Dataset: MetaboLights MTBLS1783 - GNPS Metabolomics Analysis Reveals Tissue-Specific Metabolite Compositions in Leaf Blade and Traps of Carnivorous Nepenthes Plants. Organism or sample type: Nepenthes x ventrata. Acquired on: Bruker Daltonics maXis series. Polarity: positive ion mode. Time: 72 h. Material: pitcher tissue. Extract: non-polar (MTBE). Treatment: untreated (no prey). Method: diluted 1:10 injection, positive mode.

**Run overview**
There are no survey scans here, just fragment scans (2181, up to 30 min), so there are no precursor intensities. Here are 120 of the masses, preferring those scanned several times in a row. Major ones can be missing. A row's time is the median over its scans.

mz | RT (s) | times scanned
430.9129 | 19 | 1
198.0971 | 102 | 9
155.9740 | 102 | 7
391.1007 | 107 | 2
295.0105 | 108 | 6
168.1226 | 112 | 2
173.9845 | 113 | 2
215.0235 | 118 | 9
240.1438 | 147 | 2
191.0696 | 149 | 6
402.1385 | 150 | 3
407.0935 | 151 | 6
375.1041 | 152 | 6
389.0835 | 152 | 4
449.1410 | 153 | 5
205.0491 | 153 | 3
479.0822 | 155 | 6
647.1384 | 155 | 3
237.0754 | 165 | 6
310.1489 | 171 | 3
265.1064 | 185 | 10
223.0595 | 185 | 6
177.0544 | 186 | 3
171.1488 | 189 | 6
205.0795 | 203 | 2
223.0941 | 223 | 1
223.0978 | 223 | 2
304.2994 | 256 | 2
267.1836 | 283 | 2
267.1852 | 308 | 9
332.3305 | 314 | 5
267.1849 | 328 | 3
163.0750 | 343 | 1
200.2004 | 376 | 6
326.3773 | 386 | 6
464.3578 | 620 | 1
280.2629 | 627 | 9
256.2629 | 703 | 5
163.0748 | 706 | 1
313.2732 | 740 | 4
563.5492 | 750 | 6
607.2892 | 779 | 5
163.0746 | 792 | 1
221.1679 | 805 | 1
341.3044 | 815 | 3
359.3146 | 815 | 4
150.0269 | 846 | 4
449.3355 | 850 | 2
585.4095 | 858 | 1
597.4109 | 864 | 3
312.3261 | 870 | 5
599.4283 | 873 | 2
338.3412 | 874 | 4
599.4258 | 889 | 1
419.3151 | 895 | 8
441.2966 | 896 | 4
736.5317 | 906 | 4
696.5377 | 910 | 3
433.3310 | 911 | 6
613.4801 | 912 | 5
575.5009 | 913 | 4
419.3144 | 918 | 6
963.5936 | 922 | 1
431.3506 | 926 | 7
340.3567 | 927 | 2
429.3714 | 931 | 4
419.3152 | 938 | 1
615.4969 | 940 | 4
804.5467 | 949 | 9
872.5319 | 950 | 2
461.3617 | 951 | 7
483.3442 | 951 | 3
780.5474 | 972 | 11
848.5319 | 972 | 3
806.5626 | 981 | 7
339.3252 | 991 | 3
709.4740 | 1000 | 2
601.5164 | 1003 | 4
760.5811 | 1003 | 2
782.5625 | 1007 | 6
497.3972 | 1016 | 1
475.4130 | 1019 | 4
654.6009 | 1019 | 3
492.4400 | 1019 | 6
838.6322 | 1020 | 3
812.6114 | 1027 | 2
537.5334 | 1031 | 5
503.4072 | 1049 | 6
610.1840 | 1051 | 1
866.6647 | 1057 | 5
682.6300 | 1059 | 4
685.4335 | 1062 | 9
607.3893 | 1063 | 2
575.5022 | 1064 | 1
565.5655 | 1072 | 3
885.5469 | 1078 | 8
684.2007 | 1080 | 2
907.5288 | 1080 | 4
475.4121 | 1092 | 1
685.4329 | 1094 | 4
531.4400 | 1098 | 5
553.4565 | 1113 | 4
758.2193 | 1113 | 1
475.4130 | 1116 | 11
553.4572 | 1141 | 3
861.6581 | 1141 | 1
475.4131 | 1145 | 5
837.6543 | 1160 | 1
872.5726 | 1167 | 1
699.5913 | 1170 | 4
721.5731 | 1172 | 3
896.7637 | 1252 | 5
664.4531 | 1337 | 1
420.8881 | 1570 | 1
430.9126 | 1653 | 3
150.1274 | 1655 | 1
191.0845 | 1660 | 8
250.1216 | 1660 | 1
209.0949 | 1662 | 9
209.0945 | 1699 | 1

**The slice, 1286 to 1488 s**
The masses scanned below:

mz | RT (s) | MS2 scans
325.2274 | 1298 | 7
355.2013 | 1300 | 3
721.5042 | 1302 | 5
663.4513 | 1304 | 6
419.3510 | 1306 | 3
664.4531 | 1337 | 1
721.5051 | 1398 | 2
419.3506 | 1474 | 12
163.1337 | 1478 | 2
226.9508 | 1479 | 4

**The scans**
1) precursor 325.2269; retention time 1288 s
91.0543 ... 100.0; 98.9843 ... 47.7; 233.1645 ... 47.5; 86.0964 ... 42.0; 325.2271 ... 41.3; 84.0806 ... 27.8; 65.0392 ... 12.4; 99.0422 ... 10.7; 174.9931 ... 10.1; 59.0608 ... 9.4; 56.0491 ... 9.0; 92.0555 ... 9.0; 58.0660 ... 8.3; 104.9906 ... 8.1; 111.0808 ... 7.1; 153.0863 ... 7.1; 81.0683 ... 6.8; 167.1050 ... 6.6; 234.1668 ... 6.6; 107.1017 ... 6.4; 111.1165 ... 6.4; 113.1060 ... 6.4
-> [M]+ of C21H29N2O, probably Denatonium, CC[N+](CC)(CC(=O)Nc1c(C)cccc1C)Cc1ccccc1.
Peaks: 56.0491 C3H6N+ | 58.0660 C3H8N+ | 59.0608 C2H7N2+ | 65.0392 C5H5+ | 84.0806 C5H10N+ | 86.0964 C5H12N+ | 91.0543 C7H7+ benzyl/tropylium | 111.0808 C7H11O+ | 111.1165 C8H15+ | 113.1060 C6H13N2+ | 233.1645 C14H21N2O+ loss of C7H8 | 325.2271 C21H29N2O+ (precursor)
Possible structures for C21H29N2O [M]+ (probability): Denatonium, CC[N+](CC)(CC(=O)Nc1c(C)cccc1C)Cc1ccccc1, p=87% | something else, p=13%

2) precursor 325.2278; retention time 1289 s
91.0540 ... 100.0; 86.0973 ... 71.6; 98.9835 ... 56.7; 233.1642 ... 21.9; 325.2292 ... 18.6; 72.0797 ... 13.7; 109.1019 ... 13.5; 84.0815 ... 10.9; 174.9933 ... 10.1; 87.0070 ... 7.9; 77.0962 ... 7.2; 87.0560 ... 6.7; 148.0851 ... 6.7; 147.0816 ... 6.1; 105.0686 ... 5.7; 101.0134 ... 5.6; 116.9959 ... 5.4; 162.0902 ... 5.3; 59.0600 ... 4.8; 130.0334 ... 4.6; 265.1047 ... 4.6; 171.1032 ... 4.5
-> [M]+ of C21H29N2O, probably Denatonium, CC[N+](CC)(CC(=O)Nc1c(C)cccc1C)Cc1ccccc1.
Peaks: 59.0600 C2H7N2+ | 72.0797 C4H10N+ | 84.0815 C5H10N+ | 86.0973 C5H12N+ | 87.0560 C3H7N2O+ | 91.0540 C7H7+ benzyl/tropylium | 105.0686 C8H9+ | 109.1019 C8H13+ | 162.0902 C10H12NO+ | 233.1642 C14H21N2O+ loss of C7H8 | 325.2292 C21H29N2O+ (precursor)
Possible structures for C21H29N2O [M]+ (probability): Denatonium, CC[N+](CC)(CC(=O)Nc1c(C)cccc1C)Cc1ccccc1, p=86% | something else, p=14%

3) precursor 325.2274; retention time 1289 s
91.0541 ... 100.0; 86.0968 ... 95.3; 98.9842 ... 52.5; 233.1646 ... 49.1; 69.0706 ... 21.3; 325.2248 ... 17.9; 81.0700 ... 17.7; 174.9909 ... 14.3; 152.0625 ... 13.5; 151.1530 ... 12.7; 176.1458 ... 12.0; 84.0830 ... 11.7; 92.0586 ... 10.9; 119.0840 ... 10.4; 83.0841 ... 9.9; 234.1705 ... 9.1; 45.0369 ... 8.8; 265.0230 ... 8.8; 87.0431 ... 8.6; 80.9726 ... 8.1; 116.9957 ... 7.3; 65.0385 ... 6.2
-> [M]+ of C21H29N2O, probably Denatonium, CC[N+](CC)(CC(=O)Nc1c(C)cccc1C)Cc1ccccc1. Class: Carboxylic acids and derivatives.
Peaks: 65.0385 C5H5+ | 69.0706 C5H9+ | 81.0700 C6H9+ | 83.0841 C6H11+ | 86.0968 C5H12N+ | 91.0541 C7H7+ benzyl/tropylium | 119.0840 C9H11+ | 152.0625 C12H8+• | 233.1646 C14H21N2O+ loss of C7H8 | 325.2248 C21H29N2O+ (precursor)
Possible structures for C21H29N2O [M]+ (probability): Denatonium, CC[N+](CC)(CC(=O)Nc1c(C)cccc1C)Cc1ccccc1, p=87% | something else, p=13%

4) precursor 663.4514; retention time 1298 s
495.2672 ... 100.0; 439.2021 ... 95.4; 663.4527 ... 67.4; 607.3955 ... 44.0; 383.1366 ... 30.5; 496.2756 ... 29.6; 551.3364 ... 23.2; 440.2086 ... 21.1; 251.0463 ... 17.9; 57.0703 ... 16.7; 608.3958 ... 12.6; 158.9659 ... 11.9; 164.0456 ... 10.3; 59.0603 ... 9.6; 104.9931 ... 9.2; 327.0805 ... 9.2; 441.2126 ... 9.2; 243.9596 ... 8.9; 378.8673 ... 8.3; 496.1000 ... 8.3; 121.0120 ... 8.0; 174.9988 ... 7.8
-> [M+H]+ of C42H63O4P; a weak lead is Tris(2,4-di-tert-butylphenyl)phosphate, CC(C)(C)c1ccc(OP(=O)(Oc2ccc(C(C)(C)C)cc2C(C)(C)C)Oc2ccc(C(C)(C)C)cc2C(C)(C)C)c(C(C)(C)C)c1 or something close to it.
Peaks: 57.0703 C4H9+ | 251.0463 C12H12O4P+ | 439.2021 C26H32O4P+ | 440.2086 C26H33O4P+• | 495.2672 C30H40O4P+ | 496.2756 C30H41O4P+• | 608.3958 C38H57O4P+• | 663.4527 C42H64O4P+ (precursor)
Possible structures for C42H63O4P [M+H]+ (probability): Tris(2,4-di-tert-butylphenyl)phosphate, CC(C)(C)c1ccc(OP(=O)(Oc2ccc(C(C)(C)C)cc2C(C)(C)C)Oc2ccc(C(C)(C)C)cc2C(C)(C)C)c(C(C)(C)C)c1, p=43% | tris(2,3-ditert-butylphenyl) phosphate, CC(C)(C)c1cccc(OP(=O)(Oc2cccc(C(C)(C)C)c2C(C)(C)C)Oc2cccc(C(C)(C)C)c2C(C)(C)C)c1C(C)(C)C, p=6% | tris(2,6-ditert-butylphenyl) phosphate, CC(C)(C)c1cccc(C(C)(C)C)c1OP(=O)(Oc1c(C(C)(C)C)cccc1C(C)(C)C)Oc1c(C(C)(C)C)cccc1C(C)(C)C, p=5% | tris(2,5-ditert-butylphenyl) phosphate, CC(C)(C)c1ccc(C(C)(C)C)c(OP(=O)(Oc2cc(C(C)(C)C)ccc2C(C)(C)C)Oc2cc(C(C)(C)C)ccc2C(C)(C)C)c1, p=5% | CC(C)(C)c1cc(OP(=O)(Oc2ccc(C(C)(C)C)cc2C(C)(C)C)Oc2ccc(C(C)(C)C)cc2C(C)(C)C)cc(C(C)(C)C)c1, p=3% | something else, p=38%

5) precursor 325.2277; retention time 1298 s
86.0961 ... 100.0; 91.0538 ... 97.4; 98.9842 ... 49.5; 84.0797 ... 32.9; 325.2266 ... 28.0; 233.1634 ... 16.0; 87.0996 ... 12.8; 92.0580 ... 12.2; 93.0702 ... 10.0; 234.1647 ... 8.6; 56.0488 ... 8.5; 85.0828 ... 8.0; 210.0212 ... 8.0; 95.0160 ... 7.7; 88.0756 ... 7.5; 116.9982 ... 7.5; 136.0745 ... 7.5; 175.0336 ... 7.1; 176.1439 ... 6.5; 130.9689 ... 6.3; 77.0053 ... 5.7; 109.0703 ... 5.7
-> [M]+ of C21H29N2O, probably Denatonium, CC[N+](CC)(CC(=O)Nc1c(C)cccc1C)Cc1ccccc1.
Peaks: 56.0488 C3H6N+ | 84.0797 C5H10N+ | 86.0961 C5H12N+ | 88.0756 C4H10NO+ | 91.0538 C7H7+ benzyl/tropylium | 93.0702 C7H9+ | 136.0745 C8H10NO+ | 176.1439 C12H18N+ | 233.1634 C14H21N2O+ loss of C7H8 | 325.2266 C21H29N2O+ (precursor)
Possible structures for C21H29N2O [M]+ (probability): Denatonium, CC[N+](CC)(CC(=O)Nc1c(C)cccc1C)Cc1ccccc1, p=86% | something else, p=14%

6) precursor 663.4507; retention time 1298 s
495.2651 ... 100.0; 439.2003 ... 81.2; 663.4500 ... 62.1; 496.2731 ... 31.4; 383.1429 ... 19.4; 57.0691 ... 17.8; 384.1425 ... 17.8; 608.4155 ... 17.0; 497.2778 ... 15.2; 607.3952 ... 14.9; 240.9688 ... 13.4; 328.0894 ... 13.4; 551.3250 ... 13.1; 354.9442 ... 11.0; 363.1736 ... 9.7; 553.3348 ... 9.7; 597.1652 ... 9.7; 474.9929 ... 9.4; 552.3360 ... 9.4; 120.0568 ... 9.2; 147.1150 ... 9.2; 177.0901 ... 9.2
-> Tentatively Tris(2,4-di-tert-butylphenyl)phosphate, CC(C)(C)c1ccc(OP(=O)(Oc2ccc(C(C)(C)C)cc2C(C)(C)C)Oc2ccc(C(C)(C)C)cc2C(C)(C)C)c(C(C)(C)C)c1 (C42H63O4P, [M+H]+).
Peaks: 57.0691 C4H9+ | 439.2003 C26H32O4P+ | 495.2651 C30H40O4P+ | 496.2731 C30H41O4P+• | 551.3250 C34H48O4P+ | 663.4500 C42H64O4P+ (precursor)
Possible structures for C42H63O4P [M+H]+ (probability): Tris(2,4-di-tert-butylphenyl)phosphate, CC(C)(C)c1ccc(OP(=O)(Oc2ccc(C(C)(C)C)cc2C(C)(C)C)Oc2ccc(C(C)(C)C)cc2C(C)(C)C)c(C(C)(C)C)c1, p=52% | tris(2,6-ditert-butylphenyl) phosphate, CC(C)(C)c1cccc(C(C)(C)C)c1OP(=O)(Oc1c(C(C)(C)C)cccc1C(C)(C)C)Oc1c(C(C)(C)C)cccc1C(C)(C)C, p=6% | tris(2,5-ditert-butylphenyl) phosphate, CC(C)(C)c1ccc(C(C)(C)C)c(OP(=O)(Oc2cc(C(C)(C)C)ccc2C(C)(C)C)Oc2cc(C(C)(C)C)ccc2C(C)(C)C)c1, p=5% | tris(2,3-ditert-butylphenyl) phosphate, CC(C)(C)c1cccc(OP(=O)(Oc2cccc(C(C)(C)C)c2C(C)(C)C)Oc2cccc(C(C)(C)C)c2C(C)(C)C)c1C(C)(C)C, p=4% | tris(3,4-ditert-butylphenyl) phosphate, CC(C)(C)c1ccc(OP(=O)(Oc2ccc(C(C)(C)C)c(C(C)(C)C)c2)Oc2ccc(C(C)(C)C)c(C(C)(C)C)c2)cc1C(C)(C)C, p=4% | something else, p=29%

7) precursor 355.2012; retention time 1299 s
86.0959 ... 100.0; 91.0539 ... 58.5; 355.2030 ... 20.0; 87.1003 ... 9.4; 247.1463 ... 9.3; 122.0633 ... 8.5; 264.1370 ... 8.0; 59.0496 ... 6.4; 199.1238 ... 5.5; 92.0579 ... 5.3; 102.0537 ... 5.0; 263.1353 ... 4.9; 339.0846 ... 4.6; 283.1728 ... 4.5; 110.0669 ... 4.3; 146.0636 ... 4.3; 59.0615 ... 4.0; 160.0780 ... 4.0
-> Tentative composition C21H27N2O3+. This scan alone may not settle the call.
Peaks: 59.0496 C3H7O+ | 59.0615 C2H7N2+ | 86.0959 C5H12N+ | 91.0539 C7H7+ | 102.0537 C4H8NO2+ | 199.1238 C13H15N2+ | 247.1463 C19H19+ | 264.1370 C18H18NO+ loss of C3H9NO2 | 355.2030 C21H27N2O3+ (precursor)

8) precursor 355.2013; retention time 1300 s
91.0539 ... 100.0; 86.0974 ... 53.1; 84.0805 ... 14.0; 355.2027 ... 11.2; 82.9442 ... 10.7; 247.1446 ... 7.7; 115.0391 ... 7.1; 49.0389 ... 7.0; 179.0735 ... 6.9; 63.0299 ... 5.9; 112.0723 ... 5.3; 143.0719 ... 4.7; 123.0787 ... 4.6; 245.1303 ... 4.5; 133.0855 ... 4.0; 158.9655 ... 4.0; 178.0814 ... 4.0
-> Tentative composition C21H27N2O3+. This scan alone may not settle the call.
Peaks: 84.0805 C5H10N+ | 86.0974 C5H12N+ | 91.0539 C7H7+ | 115.0391 C5H7O3+ | 245.1303 C19H17+ | 247.1446 C14H19N2O2+ | 355.2027 C21H27N2O3+ (precursor)

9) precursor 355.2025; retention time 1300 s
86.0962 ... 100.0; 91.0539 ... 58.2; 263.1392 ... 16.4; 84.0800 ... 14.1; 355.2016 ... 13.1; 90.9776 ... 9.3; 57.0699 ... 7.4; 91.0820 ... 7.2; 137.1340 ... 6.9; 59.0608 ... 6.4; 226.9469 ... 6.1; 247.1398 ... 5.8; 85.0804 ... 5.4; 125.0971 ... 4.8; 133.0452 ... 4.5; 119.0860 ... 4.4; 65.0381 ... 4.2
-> Tentative composition C21H27N2O3+. This scan alone may not settle the call.
Peaks: 57.0699 C4H9+ | 59.0608 C2H7N2+ | 65.0381 C5H5+ | 84.0800 C5H10N+ | 86.0962 C5H12N+ | 91.0539 C7H7+ | 119.0860 C9H11+ | 263.1392 C14H19N2O3+ loss of C7H8 | 355.2016 C21H27N2O3+ (precursor)

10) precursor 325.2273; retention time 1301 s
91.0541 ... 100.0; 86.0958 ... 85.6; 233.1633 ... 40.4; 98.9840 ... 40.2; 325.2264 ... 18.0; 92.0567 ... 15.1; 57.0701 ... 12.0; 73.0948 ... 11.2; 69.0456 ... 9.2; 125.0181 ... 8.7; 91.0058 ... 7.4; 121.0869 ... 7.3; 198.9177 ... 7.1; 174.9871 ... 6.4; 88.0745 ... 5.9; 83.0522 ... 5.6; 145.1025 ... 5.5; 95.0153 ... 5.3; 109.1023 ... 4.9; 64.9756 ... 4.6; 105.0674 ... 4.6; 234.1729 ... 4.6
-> [M]+ of C21H29N2O, probably Denatonium, CC[N+](CC)(CC(=O)Nc1c(C)cccc1C)Cc1ccccc1.
Peaks: 57.0701 C4H9+ | 69.0456 C3H5N2+ | 86.0958 C5H12N+ | 88.0745 C4H10NO+ | 91.0541 C7H7+ benzyl/tropylium | 233.1633 C14H21N2O+ loss of C7H8 | 325.2264 C21H29N2O+ (precursor)
Possible structures for C21H29N2O [M]+ (probability): Denatonium, CC[N+](CC)(CC(=O)Nc1c(C)cccc1C)Cc1ccccc1, p=87% | something else, p=13%

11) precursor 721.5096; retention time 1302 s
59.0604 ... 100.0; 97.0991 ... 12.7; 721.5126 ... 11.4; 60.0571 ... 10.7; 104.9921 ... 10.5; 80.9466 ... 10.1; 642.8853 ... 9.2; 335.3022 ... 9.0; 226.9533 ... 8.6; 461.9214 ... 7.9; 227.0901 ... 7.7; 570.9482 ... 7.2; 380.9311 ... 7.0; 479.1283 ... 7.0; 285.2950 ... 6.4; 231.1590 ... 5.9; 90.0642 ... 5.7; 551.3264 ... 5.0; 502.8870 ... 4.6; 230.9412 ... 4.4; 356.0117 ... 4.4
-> A weak lead: PS O-31:2, C37H70NO9P, [M+NH4]+.
Peaks: 59.0604 C2H7N2+ | 227.0901 C11H15O5+ | 231.1590 C12H23O4+ | 335.3022 C21H39N2O+ | 721.5126 C37H74N2O9P+ (precursor)

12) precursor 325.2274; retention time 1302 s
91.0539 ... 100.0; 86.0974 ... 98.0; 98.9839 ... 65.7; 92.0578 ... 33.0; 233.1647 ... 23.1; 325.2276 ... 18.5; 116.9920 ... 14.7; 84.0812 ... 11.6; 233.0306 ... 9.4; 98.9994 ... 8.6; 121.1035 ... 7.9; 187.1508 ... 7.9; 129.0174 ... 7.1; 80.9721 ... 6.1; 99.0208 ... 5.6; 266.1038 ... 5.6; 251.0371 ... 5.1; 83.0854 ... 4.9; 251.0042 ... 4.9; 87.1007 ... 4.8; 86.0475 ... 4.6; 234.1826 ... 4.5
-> [M]+ of C21H29N2O, probably Denatonium, CC[N+](CC)(CC(=O)Nc1c(C)cccc1C)Cc1ccccc1.
Peaks: 83.0854 C6H11+ | 84.0812 C5H10N+ | 86.0974 C5H12N+ | 91.0539 C7H7+ benzyl/tropylium | 233.1647 C14H21N2O+ loss of C7H8 | 325.2276 C21H29N2O+ (precursor)
Possible structures for C21H29N2O [M]+ (probability): Denatonium, CC[N+](CC)(CC(=O)Nc1c(C)cccc1C)Cc1ccccc1, p=87% | something else, p=13%

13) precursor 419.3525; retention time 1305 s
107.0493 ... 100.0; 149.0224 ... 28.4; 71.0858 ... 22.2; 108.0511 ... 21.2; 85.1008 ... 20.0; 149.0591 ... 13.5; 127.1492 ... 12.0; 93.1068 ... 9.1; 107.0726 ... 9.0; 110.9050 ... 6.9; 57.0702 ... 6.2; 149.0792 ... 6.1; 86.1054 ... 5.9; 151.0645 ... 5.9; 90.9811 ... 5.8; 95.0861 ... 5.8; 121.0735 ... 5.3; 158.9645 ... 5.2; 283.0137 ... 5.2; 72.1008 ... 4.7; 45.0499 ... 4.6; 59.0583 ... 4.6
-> Likely formula C27H46O3 ([M+H]+, ion C27H47O3+). This scan alone may not settle the call.
Peaks: 57.0702 C4H9+ | 71.0858 C5H11+ | 85.1008 C6H13+ | 95.0861 C7H11+ | 107.0493 C7H7O+ | 149.0591 C9H9O2+
Possible structures for C27H46O3 [M+H]+ (probability): octadecyl 3-(4-hydroxyphenyl)propanoate, CCCCCCCCCCCCCCCCCCOC(=O)CCc1ccc(O)cc1, p=27% | 3-(4-octadecoxyphenyl)propanoic acid, CCCCCCCCCCCCCCCCCCOc1ccc(CCC(=O)O)cc1, p=3% | something else, p=70%

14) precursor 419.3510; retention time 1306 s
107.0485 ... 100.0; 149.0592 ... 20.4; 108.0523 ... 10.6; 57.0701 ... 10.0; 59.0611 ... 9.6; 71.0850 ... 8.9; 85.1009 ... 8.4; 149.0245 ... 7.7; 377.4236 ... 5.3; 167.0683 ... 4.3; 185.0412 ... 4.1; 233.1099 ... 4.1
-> Likely formula C27H46O3 ([M+H]+, ion C27H47O3+). Class: Fatty Acyls.
Peaks: 57.0701 C4H9+ | 71.0850 C5H11+ | 85.1009 C6H13+ | 107.0485 C7H7O+ | 149.0592 C9H9O2+
Possible structures for C27H46O3 [M+H]+ (probability): octadecyl 3-(4-hydroxyphenyl)propanoate, CCCCCCCCCCCCCCCCCCOC(=O)CCc1ccc(O)cc1, p=29% | something else, p=71%

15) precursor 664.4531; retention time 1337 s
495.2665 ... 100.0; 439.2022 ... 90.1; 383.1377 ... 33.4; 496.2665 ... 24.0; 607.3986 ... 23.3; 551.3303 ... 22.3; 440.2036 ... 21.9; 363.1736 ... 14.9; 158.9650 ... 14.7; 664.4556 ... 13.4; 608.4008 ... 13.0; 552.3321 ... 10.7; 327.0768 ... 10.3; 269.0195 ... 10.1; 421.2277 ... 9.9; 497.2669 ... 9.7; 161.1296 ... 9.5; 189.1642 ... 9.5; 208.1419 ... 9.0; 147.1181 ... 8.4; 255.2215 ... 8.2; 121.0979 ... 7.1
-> [M+H]+ of C42H63O4P, probably Tris(2,4-di-tert-butylphenyl)phosphate, CC(C)(C)c1ccc(OP(=O)(Oc2ccc(C(C)(C)C)cc2C(C)(C)C)Oc2ccc(C(C)(C)C)cc2C(C)(C)C)c(C(C)(C)C)c1. Class: Organic phosphoric acids and derivatives. What was isolated is the M+1 isotope of that ion.

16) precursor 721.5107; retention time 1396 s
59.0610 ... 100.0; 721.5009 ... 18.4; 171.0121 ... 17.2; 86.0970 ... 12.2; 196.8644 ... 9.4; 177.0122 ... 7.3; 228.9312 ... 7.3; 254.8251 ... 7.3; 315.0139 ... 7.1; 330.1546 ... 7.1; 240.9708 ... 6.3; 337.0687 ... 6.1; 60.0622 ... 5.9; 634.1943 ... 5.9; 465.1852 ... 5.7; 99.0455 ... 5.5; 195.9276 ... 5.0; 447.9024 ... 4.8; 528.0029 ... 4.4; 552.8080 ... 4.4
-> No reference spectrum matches. No formula scored well. Fragments with one fitting formula: 86.0970 C5H12N+, 59.0610 C2H7N2+.

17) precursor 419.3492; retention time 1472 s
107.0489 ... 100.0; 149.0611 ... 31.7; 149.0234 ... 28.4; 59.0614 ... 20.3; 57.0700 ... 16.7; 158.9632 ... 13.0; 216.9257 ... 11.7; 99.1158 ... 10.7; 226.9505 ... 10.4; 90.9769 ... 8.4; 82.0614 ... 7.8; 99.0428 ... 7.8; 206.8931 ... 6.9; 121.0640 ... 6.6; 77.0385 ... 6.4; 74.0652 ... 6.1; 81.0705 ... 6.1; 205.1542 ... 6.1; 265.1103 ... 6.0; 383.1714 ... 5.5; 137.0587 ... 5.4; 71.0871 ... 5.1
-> Likely formula C27H46O3 ([M+H]+, ion C27H47O3+). This scan alone may not settle the call.
Peaks: 57.0700 C4H9+ | 77.0385 C6H5+ | 81.0705 C6H9+ | 99.0428 C5H7O2+ | 99.1158 C7H15+ | 107.0489 C7H7O+ | 121.0640 C8H9O+ | 137.0587 C8H9O2+
Possible structures for C27H46O3 [M+H]+ (probability): decyl 3-(3,5-ditert-butyl-4-hydroxyphenyl)propanoate, CCCCCCCCCCOC(=O)CCc1cc(C(C)(C)C)c(O)c(C(C)(C)C)c1, p=19% | octadecyl 3-(4-hydroxyphenyl)propanoate, CCCCCCCCCCCCCCCCCCOC(=O)CCc1ccc(O)cc1, p=4% | something else, p=77%

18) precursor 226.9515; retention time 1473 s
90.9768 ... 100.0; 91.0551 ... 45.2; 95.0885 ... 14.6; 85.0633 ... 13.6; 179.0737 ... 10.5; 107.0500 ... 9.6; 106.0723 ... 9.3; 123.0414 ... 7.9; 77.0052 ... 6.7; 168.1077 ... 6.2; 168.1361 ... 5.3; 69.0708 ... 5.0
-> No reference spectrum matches. No formula scored well.

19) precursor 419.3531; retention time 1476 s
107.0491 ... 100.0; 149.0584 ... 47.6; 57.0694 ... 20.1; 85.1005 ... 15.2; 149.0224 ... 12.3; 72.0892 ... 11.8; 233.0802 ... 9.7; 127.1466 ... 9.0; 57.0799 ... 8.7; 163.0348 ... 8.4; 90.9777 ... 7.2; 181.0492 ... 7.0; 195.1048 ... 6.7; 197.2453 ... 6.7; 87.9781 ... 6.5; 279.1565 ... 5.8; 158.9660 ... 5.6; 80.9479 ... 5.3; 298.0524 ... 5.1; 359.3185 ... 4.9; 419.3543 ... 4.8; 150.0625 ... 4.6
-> Likely formula C27H46O3 ([M+H]+, ion C27H47O3+). This scan alone may not settle the call.
Peaks: 57.0694 C4H9+ | 85.1005 C6H13+ | 107.0491 C7H7O+ | 127.1466 C9H19+ | 149.0584 C9H9O2+ | 419.3543 C27H47O3+ (precursor)
Possible structures for C27H46O3 [M+H]+ (probability): octadecyl 3-(4-hydroxyphenyl)propanoate, CCCCCCCCCCCCCCCCCCOC(=O)CCc1ccc(O)cc1, p=27% | 3-(4-octadecoxyphenyl)propanoic acid, CCCCCCCCCCCCCCCCCCOc1ccc(CCC(=O)O)cc1, p=3% | something else, p=70%

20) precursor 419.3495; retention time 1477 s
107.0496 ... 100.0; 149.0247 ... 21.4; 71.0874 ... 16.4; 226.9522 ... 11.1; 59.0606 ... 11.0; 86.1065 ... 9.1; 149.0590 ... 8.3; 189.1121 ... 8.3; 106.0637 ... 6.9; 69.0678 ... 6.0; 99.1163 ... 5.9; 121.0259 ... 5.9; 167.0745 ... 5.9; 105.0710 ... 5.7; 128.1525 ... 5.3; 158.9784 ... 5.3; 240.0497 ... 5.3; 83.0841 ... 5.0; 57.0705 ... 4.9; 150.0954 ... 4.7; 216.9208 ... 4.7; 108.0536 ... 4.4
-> [M+H]+ of C27H46O3; a weak lead is octadecyl 3-(4-hydroxyphenyl)propanoate, CCCCCCCCCCCCCCCCCCOC(=O)CCc1ccc(O)cc1 or something close to it. This scan alone may not settle the call.
Peaks: 57.0705 C4H9+ | 83.0841 C6H11+ | 99.1163 C7H15+ | 107.0496 C7H7O+ | 149.0590 C9H9O2+

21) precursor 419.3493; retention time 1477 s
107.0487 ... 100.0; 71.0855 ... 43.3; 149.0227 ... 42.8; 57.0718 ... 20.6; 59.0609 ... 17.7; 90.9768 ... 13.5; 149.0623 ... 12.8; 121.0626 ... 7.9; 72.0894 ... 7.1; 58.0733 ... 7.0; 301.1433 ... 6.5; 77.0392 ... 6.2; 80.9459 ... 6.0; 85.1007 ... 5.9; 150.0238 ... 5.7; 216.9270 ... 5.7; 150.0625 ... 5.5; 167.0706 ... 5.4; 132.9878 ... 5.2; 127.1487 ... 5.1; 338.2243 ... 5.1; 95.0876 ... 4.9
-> [M+H]+ of C27H46O3; a weak lead is octadecyl 3-(4-hydroxyphenyl)propanoate, CCCCCCCCCCCCCCCCCCOC(=O)CCc1ccc(O)cc1 or something close to it. This scan alone may not settle the call.
Peaks: 71.0855 C5H11+ | 77.0392 C6H5+ | 85.1007 C6H13+ | 107.0487 C7H7O+ | 127.1487 C9H19+ | 167.0706 C9H11O3+

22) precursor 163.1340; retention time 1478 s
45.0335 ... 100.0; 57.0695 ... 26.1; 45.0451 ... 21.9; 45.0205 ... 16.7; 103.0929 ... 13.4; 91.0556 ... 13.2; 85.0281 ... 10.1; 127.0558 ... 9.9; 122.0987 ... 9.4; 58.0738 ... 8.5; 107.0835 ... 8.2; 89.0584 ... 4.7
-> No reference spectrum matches. No formula scored well. Fragments with one fitting formula: 57.0695 C4H9+, 45.0335 C2H5O+.

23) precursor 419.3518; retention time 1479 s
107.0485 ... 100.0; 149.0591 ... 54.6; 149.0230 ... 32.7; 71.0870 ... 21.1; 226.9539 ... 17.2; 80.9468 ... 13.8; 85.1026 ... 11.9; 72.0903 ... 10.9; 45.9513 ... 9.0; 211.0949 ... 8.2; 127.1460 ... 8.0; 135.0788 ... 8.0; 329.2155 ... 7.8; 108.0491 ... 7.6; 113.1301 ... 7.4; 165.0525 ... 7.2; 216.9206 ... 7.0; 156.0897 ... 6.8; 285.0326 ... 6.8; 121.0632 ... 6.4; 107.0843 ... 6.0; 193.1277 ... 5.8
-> Likely formula C27H46O3 ([M+H]+, ion C27H47O3+). This scan alone may not settle the call.
Peaks: 107.0485 C7H7O+ | 107.0843 C8H11+ | 121.0632 C8H9O+ | 149.0591 C9H9O2+
Possible structures for C27H46O3 [M+H]+ (probability): decyl 3-(3,5-ditert-butyl-4-hydroxyphenyl)propanoate, CCCCCCCCCCOC(=O)CCc1cc(C(C)(C)C)c(O)c(C(C)(C)C)c1, p=28% | octadecyl 3-(4-hydroxyphenyl)propanoate, CCCCCCCCCCCCCCCCCCOC(=O)CCc1ccc(O)cc1, p=8% | CCC(C)CCCCCCOC(=O)CCc1cc(C(C)(C)C)c(O)c(C(C)(C)C)c1, p=5% | octadecyl 3-(2-hydroxyphenyl)propanoate, CCCCCCCCCCCCCCCCCCOC(=O)CCc1ccccc1O, p=5% | octadecyl 3-(3-hydroxyphenyl)propanoate, CCCCCCCCCCCCCCCCCCOC(=O)CCc1cccc(O)c1, p=3% | something else, p=51%

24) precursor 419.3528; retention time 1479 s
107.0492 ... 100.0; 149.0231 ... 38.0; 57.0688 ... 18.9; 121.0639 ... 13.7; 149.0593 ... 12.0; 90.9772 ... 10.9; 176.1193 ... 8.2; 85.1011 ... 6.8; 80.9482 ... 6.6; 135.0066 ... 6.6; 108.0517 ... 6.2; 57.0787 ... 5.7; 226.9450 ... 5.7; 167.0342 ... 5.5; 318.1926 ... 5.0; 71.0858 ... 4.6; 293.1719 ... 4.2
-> Likely formula C27H46O3 ([M+H]+, ion C27H47O3+). Class: Fatty Acyls.
Peaks: 57.0688 C4H9+ | 71.0858 C5H11+ | 85.1011 C6H13+ | 107.0492 C7H7O+ | 121.0639 C8H9O+ | 149.0593 C9H9O2+
Possible structures for C27H46O3 [M+H]+ (probability): octadecyl 3-(4-hydroxyphenyl)propanoate, CCCCCCCCCCCCCCCCCCOC(=O)CCc1ccc(O)cc1, p=29% | something else, p=71%

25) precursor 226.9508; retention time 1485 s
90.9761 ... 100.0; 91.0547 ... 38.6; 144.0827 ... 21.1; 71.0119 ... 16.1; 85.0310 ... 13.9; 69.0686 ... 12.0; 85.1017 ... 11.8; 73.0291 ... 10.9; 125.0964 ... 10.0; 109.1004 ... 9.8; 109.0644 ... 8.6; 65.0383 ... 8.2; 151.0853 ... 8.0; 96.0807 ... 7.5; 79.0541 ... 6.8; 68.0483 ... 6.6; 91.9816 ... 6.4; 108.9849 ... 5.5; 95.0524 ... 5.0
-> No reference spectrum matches. No formula scored well.

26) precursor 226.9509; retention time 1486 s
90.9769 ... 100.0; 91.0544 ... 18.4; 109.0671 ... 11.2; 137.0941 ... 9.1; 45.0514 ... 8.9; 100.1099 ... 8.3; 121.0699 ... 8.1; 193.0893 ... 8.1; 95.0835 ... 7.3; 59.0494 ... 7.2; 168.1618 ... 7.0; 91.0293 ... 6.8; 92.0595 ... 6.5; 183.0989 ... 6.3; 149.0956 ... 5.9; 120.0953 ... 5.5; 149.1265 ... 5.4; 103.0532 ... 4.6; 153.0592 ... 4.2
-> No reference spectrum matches. No formula scored well.

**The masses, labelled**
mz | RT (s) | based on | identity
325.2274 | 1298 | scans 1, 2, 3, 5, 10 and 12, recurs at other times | likely Denatonium, C21H29N2O [M]+, usually a lab contaminant (perhaps background, or a peak's tail)
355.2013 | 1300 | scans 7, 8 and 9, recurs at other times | tentatively C21H27N2O3+ (perhaps background, or a peak's tail)
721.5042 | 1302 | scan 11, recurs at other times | tentatively PS O-31:2, C37H70NO9P [M+NH4]+ (perhaps background, or a peak's tail)
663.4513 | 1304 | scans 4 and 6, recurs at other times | tentatively Tris(2,4-di-tert-butylphenyl)phosphate or an isomer, C42H63O4P [M+H]+, usually a lab contaminant (perhaps background, or a peak's tail)
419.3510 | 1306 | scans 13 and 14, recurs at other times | probably C27H46O3 [M+H]+ (perhaps background, or a peak's tail)
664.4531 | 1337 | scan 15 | perhaps an isotope peak of C42H64O4P+
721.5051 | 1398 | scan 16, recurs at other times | unassigned (perhaps background, or a peak's tail)
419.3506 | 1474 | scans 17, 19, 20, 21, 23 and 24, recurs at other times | tentatively octadecyl 3-(4-hydroxyphenyl)propanoate or an isomer, C27H46O3 [M+H]+, usually a lab contaminant (perhaps background, or a peak's tail)
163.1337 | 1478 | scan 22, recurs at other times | unassigned (perhaps background, or a peak's tail)
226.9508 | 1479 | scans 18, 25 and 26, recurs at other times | unassigned (perhaps background, or a peak's tail)